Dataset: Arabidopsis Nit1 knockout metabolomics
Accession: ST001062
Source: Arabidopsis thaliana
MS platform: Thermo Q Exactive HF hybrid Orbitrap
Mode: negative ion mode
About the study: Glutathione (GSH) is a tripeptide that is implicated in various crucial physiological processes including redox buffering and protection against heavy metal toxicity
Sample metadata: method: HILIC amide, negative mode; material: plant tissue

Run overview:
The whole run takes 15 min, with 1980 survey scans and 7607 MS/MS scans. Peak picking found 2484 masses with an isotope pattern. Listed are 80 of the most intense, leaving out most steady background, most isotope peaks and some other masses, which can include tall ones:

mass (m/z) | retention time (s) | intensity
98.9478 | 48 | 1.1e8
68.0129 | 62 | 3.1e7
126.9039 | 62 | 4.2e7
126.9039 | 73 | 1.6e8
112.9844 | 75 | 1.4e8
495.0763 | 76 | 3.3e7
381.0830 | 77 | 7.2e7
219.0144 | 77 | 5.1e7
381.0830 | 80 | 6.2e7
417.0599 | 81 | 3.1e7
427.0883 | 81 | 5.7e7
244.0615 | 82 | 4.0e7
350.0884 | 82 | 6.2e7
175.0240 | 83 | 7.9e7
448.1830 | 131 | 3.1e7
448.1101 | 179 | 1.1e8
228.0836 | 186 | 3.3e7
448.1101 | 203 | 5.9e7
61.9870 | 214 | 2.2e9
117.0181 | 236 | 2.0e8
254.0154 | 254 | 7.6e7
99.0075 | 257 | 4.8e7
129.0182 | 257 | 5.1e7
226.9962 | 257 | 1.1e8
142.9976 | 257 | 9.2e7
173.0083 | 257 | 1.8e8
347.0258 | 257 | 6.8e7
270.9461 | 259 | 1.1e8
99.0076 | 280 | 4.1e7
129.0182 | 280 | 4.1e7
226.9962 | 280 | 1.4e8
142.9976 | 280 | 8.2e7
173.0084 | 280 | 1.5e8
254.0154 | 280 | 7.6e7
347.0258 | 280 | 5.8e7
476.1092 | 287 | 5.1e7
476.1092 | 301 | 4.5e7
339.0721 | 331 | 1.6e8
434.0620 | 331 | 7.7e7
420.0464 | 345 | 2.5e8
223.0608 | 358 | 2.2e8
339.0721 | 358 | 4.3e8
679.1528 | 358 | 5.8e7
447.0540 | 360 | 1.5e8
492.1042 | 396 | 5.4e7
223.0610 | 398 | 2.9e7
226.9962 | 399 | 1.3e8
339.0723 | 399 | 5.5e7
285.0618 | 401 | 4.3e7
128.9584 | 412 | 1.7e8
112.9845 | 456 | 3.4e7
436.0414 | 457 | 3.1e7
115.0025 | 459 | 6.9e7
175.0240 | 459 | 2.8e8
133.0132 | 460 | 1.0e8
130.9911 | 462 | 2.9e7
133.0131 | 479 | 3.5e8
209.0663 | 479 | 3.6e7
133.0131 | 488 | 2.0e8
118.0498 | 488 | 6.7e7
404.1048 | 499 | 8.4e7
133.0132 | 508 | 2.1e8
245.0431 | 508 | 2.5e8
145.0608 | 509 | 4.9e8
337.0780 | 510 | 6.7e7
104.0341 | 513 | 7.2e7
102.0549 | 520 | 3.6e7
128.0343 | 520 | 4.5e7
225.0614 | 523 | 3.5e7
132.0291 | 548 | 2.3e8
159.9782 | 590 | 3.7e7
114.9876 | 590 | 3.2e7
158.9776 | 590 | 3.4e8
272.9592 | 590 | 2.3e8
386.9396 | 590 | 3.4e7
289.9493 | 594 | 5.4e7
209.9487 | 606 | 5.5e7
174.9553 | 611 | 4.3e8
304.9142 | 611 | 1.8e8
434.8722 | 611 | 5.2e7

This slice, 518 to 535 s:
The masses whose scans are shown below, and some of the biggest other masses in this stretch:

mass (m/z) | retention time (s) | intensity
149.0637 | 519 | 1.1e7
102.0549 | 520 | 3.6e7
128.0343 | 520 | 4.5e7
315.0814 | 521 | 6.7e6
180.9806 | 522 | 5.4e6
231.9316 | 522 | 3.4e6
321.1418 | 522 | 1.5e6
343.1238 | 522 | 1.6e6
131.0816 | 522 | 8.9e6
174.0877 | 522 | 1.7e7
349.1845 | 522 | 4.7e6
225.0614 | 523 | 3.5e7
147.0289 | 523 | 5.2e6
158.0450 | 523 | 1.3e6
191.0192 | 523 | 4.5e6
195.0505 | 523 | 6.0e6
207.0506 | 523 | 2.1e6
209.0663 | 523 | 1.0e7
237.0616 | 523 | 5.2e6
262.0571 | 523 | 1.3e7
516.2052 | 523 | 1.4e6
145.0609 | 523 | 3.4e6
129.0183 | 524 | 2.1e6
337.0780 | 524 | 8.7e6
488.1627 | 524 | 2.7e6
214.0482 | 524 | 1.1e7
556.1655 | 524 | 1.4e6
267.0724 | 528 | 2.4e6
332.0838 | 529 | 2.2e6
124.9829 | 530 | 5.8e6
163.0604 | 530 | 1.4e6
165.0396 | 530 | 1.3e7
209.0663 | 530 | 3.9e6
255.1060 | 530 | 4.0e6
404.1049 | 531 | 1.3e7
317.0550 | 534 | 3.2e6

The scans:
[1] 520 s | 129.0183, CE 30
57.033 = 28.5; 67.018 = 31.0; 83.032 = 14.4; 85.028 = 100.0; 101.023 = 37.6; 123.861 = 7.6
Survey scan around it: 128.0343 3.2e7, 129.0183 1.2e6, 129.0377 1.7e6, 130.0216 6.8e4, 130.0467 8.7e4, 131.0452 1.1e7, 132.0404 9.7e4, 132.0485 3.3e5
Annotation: Assigned product ions: 101.023 C4H5O3-, 85.028 C4H5O2-. Composition C5H5O4-; not identified further. Estimated probability 1.00.

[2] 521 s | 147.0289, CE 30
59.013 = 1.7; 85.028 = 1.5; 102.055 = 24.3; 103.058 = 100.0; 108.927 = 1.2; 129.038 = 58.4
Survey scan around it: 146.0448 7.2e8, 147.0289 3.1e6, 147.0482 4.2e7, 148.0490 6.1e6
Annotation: Composition C5H7O5-; not identified further. Much of the strong signal is not assigned to this ion. The spectrum may be mixed.

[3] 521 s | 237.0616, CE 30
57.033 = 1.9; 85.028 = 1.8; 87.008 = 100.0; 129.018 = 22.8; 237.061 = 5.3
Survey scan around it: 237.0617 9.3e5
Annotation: Composition C8H13O8-; not identified further. Estimated probability 1.00.

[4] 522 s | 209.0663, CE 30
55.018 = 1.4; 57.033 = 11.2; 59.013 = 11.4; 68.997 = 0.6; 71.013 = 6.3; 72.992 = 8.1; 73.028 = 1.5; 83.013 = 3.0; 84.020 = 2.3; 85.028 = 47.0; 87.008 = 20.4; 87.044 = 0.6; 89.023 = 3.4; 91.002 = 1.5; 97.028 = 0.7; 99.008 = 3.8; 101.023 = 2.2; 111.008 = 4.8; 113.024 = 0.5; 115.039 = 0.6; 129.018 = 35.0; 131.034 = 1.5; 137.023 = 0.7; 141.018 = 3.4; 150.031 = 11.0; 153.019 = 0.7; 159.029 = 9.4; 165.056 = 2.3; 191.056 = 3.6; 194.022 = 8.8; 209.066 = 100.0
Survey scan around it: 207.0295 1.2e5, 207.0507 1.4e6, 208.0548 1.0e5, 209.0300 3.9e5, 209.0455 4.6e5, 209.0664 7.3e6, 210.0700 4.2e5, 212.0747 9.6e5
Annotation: Ion C7H13O7-, likely [M-H]- of C7H14O7; structure open. Estimated probability 0.98.
Ranked candidates for C7H14O7 [M-H]-:
- 2,4,5,6-tetrahydroxy-3-methoxyhexanoic acid, COC(C(O)C(=O)O)C(O)C(O)CO (in silico) 0.12
- COC(CO)C(O)C(O)C(O)C(=O)O (in silico) 0.03
- other 0.85

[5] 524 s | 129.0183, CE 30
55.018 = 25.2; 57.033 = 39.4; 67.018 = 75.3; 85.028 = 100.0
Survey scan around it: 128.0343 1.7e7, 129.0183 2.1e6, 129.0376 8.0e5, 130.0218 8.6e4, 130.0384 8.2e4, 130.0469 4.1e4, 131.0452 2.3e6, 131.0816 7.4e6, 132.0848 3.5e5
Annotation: Peaks explained: 85.028 C4H5O2-, 67.018 C4H3O-. Composition C5H5O4-; not identified further. Estimated probability 1.00.

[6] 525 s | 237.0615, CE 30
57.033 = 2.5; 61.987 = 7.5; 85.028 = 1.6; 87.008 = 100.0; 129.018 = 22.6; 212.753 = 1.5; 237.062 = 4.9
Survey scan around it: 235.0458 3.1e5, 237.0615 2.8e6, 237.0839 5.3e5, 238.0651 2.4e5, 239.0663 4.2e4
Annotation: Assigned ions: 129.018 C5H5O4-, 87.008 C3H3O3-. Composition C8H13O8-; not identified further. Estimated probability 1.00.

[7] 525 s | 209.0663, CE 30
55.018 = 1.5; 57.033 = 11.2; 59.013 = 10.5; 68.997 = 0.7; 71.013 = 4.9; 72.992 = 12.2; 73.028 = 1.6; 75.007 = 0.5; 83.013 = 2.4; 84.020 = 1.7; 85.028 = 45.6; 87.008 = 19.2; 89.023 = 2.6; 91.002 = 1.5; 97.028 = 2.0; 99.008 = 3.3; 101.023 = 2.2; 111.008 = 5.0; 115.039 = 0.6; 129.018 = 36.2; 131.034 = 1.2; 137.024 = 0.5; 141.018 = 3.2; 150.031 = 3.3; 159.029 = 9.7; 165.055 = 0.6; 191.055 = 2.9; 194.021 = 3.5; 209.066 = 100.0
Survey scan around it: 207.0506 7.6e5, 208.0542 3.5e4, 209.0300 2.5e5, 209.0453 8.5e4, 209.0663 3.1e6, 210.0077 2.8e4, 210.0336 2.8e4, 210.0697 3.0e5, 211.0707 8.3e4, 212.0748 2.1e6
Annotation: Fragments: 129.018 C5H5O4-, 87.008 C3H3O3-, 85.028 C4H5O2-, 72.992 C2HO3-. Ion C7H13O7-, likely [M-H]- of C7H14O7; structure open. Estimated probability 0.99.
Ranked candidates for C7H14O7 [M-H]-:
- 2,4,5,6-tetrahydroxy-3-methoxyhexanoic acid, COC(C(O)C(=O)O)C(O)C(O)CO (in silico) 0.12
- COC(CO)C(O)C(O)C(O)C(=O)O (in silico) 0.03
- other 0.85

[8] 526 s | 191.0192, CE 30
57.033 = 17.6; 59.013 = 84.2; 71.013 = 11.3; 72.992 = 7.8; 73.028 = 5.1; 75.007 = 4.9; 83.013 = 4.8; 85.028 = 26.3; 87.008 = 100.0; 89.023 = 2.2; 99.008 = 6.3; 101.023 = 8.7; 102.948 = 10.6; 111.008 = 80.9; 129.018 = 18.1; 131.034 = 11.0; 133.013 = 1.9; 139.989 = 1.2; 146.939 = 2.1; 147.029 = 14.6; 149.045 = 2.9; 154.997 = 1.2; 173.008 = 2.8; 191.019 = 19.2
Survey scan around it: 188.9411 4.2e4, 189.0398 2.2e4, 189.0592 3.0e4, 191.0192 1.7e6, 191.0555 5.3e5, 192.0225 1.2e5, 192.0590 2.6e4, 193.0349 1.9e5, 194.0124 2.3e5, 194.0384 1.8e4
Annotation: Assigned ions: 87.008 C3H3O3-, 59.013 C2H3O2-. Ion C6H7O7-, likely [M-H]- of C6H8O7; structure open. Estimated probability 1.00.
Ranked candidates for C6H8O7 [M-H]-:
- Citric acid, O=C(O)CC(O)(CC(=O)O)C(=O)O 0.44
- Isocitric acid, O=C(O)CC(C(=O)O)C(O)C(=O)O 0.08
- 2,3,4,5-tetrahydroxy-6-oxohex-2-enoic acid, O=CC(O)C(O)C(O)=C(O)C(=O)O 0.07
- other 0.41

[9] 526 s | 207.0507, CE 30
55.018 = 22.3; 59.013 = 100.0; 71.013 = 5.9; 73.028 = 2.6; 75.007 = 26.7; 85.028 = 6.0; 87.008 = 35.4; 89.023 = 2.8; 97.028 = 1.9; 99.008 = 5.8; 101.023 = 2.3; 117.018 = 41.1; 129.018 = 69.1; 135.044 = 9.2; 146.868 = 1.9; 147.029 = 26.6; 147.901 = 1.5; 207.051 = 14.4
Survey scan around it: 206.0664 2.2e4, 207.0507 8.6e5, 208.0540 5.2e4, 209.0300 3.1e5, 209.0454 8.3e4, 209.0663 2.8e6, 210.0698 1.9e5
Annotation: Assigned product ions: 129.018 C5H5O4-, 117.018 C4H5O4-, 59.013 C2H3O2-. Composition C7H11O7-; not identified further. Estimated probability 0.99.

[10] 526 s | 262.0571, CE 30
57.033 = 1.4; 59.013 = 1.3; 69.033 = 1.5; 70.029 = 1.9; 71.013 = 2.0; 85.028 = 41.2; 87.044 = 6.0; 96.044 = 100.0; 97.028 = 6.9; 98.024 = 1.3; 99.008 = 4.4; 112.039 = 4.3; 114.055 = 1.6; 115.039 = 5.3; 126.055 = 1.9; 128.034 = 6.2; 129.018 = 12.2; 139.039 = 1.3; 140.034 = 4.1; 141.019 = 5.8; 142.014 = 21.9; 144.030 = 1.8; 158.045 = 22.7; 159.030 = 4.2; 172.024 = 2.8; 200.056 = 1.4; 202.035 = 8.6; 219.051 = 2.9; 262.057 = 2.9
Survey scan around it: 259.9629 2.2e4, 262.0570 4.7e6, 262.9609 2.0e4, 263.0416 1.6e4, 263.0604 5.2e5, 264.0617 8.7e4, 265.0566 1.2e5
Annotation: Ion C9H12NO8-, likely [M-H]- of C9H13NO8; structure open. Estimated probability 0.97.
Ranked candidates for C9H13NO8 [M-H]-:
- Ascorbalamic acid, O=C(O)C1CC(O)(C2(O)OCC(O)C2O)C(=O)N1 0.27
- O=C1NC(=O)C(C2OC(CO)C(O)C(O)C2O)O1 0.05
- other 0.68

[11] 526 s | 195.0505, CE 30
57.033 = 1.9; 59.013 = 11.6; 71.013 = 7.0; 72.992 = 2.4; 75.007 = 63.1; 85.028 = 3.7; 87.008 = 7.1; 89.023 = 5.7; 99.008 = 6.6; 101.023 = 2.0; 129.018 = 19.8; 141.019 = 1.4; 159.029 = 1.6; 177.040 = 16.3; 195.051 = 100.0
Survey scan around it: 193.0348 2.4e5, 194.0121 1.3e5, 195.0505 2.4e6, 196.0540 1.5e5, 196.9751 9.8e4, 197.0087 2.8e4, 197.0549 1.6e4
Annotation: Level 3: C6H12O7 | [M-H]- | Gluconic acid or isomer | O=C(O)C(O)C(O)C(O)C(O)CO. Class: Organic oxygen compounds > Organooxygen compounds.

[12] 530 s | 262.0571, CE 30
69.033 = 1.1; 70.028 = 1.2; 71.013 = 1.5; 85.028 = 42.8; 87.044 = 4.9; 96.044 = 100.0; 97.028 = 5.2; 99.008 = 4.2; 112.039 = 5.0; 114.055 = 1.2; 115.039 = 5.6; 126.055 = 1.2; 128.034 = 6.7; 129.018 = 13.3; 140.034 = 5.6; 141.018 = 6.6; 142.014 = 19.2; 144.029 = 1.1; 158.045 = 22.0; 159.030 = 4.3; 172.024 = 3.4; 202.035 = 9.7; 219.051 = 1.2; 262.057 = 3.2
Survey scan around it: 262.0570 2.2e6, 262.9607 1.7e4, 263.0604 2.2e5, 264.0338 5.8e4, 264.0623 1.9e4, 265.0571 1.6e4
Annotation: Assigned product ions: 158.045 C6H8NO4-, 96.044 C5H6NO-, 85.028 C4H5O2-. Ion C9H12NO8-, likely [M-H]- of C9H13NO8; structure open. Estimated probability 0.97.
Ranked candidates for C9H13NO8 [M-H]-:
- Ascorbalamic acid, O=C(O)C1CC(O)(C2(O)OCC(O)C2O)C(=O)N1 0.27
- O=C1NC(=O)C(C2OC(CO)C(O)C(O)C2O)O1 0.05
- other 0.68

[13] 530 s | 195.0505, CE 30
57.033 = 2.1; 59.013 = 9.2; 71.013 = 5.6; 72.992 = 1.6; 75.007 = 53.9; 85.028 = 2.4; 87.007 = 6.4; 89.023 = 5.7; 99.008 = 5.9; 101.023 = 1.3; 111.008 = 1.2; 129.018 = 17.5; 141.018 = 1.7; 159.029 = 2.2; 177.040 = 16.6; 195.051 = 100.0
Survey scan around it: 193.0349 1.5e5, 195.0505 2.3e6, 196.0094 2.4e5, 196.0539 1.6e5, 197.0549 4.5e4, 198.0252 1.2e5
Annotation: Losses: H2O (water) to 177.040. Diagnostic: 59.013 acetate or sugar cross-ring ion. [M-H]- of C6H12O7. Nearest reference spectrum Gluconic acid, O=C(O)C(O)C(O)C(O)C(O)CO; the fit is partial, so an isomer is as likely. Regioisomers cannot be ruled out by MS2. Compound class: Organic oxygen compounds / Organooxygen compounds.

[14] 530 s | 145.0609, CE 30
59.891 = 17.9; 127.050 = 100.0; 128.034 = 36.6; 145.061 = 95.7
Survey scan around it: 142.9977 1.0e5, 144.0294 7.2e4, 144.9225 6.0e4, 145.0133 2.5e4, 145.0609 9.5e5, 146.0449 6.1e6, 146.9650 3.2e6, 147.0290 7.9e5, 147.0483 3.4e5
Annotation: Fragment formulas: 128.034 C5H6NO3-, 127.050 C5H7N2O2-. Composition C5H9N2O3-; not identified further. Estimated probability 0.91.

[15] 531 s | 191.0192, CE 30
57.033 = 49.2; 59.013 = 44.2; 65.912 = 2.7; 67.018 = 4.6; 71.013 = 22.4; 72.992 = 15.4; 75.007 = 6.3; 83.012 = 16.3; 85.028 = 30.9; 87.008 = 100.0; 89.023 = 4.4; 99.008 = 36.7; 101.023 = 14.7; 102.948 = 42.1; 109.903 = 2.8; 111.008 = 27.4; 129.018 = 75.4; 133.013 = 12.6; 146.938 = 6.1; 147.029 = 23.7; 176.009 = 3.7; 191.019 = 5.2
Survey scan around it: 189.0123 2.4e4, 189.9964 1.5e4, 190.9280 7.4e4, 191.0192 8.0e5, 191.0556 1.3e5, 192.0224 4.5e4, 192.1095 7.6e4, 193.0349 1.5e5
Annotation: Ion C6H7O7-, likely [M-H]- of C6H8O7; structure open. Estimated probability 0.94.
Ranked candidates for C6H8O7 [M-H]-:
- Citric acid, O=C(O)CC(O)(CC(=O)O)C(=O)O 0.42
- Isocitric acid, O=C(O)CC(C(=O)O)C(O)C(=O)O 0.08
- 2,3,4,5-tetrahydroxy-6-oxohex-2-enoic acid, O=CC(O)C(O)C(O)=C(O)C(=O)O 0.07
- other 0.43

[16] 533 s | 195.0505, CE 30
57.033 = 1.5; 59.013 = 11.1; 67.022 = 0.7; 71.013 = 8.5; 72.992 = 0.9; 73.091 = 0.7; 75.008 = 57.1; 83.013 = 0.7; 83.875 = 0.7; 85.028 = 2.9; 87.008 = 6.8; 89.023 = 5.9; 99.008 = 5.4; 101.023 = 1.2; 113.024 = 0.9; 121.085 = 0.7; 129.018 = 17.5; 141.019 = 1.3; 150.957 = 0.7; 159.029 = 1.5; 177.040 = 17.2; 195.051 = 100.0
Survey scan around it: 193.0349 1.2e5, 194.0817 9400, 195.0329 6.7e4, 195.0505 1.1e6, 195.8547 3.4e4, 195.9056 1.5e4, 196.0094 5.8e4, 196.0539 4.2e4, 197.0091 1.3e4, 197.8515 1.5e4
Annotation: The precursor loses H2O (water) to 177.040. Characteristic ions: 59.013 acetate or sugar cross-ring ion. Tentative: Gluconic acid (C6H12O7, [M-H]-), O=C(O)C(O)C(O)C(O)C(O)CO, or a close isomer. (Organic oxygen compounds > Organooxygen compounds)

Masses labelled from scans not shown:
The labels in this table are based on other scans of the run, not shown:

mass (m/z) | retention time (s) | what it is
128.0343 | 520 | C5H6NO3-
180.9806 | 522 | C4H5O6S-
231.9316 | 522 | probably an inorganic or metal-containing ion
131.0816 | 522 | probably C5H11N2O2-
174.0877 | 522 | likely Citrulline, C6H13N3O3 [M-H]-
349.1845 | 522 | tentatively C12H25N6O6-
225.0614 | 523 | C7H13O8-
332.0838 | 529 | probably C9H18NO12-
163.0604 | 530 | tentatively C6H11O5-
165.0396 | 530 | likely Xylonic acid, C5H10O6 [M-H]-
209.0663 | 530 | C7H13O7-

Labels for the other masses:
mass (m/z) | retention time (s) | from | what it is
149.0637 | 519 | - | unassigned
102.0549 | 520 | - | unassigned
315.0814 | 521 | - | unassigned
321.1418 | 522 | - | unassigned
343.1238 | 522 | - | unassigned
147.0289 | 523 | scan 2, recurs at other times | probably C5H7O5- (the spectrum may be mixed) (perhaps background, or a peak's tail)
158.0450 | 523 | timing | probably an in-source fragment of the molecule that gives 262.0571 (C9H13NO8)
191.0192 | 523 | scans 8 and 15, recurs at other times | probably C6H8O7 [M-H]- (perhaps background, or a peak's tail)
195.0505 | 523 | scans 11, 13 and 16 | tentatively Gluconic acid or an isomer, C6H12O7 [M-H]-
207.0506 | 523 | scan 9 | C7H11O7-
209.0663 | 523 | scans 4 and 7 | probably C7H14O7 [M-H]-
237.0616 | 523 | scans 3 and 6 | C8H13O8-
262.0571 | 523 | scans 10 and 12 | probably C9H13NO8 [M-H]-
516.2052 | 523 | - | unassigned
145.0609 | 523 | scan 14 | C5H9N2O3-
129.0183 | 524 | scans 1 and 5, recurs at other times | C5H5O4- (perhaps background, or a peak's tail)
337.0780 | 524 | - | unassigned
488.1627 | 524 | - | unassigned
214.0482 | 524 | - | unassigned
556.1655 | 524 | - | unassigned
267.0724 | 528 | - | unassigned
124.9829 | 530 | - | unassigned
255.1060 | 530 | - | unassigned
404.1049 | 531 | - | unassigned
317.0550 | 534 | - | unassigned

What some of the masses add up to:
- At 523 s, 2 masses probably come from one molecule, C9H13NO8: 262.0571 [M-H]- and 158.0450 fragment.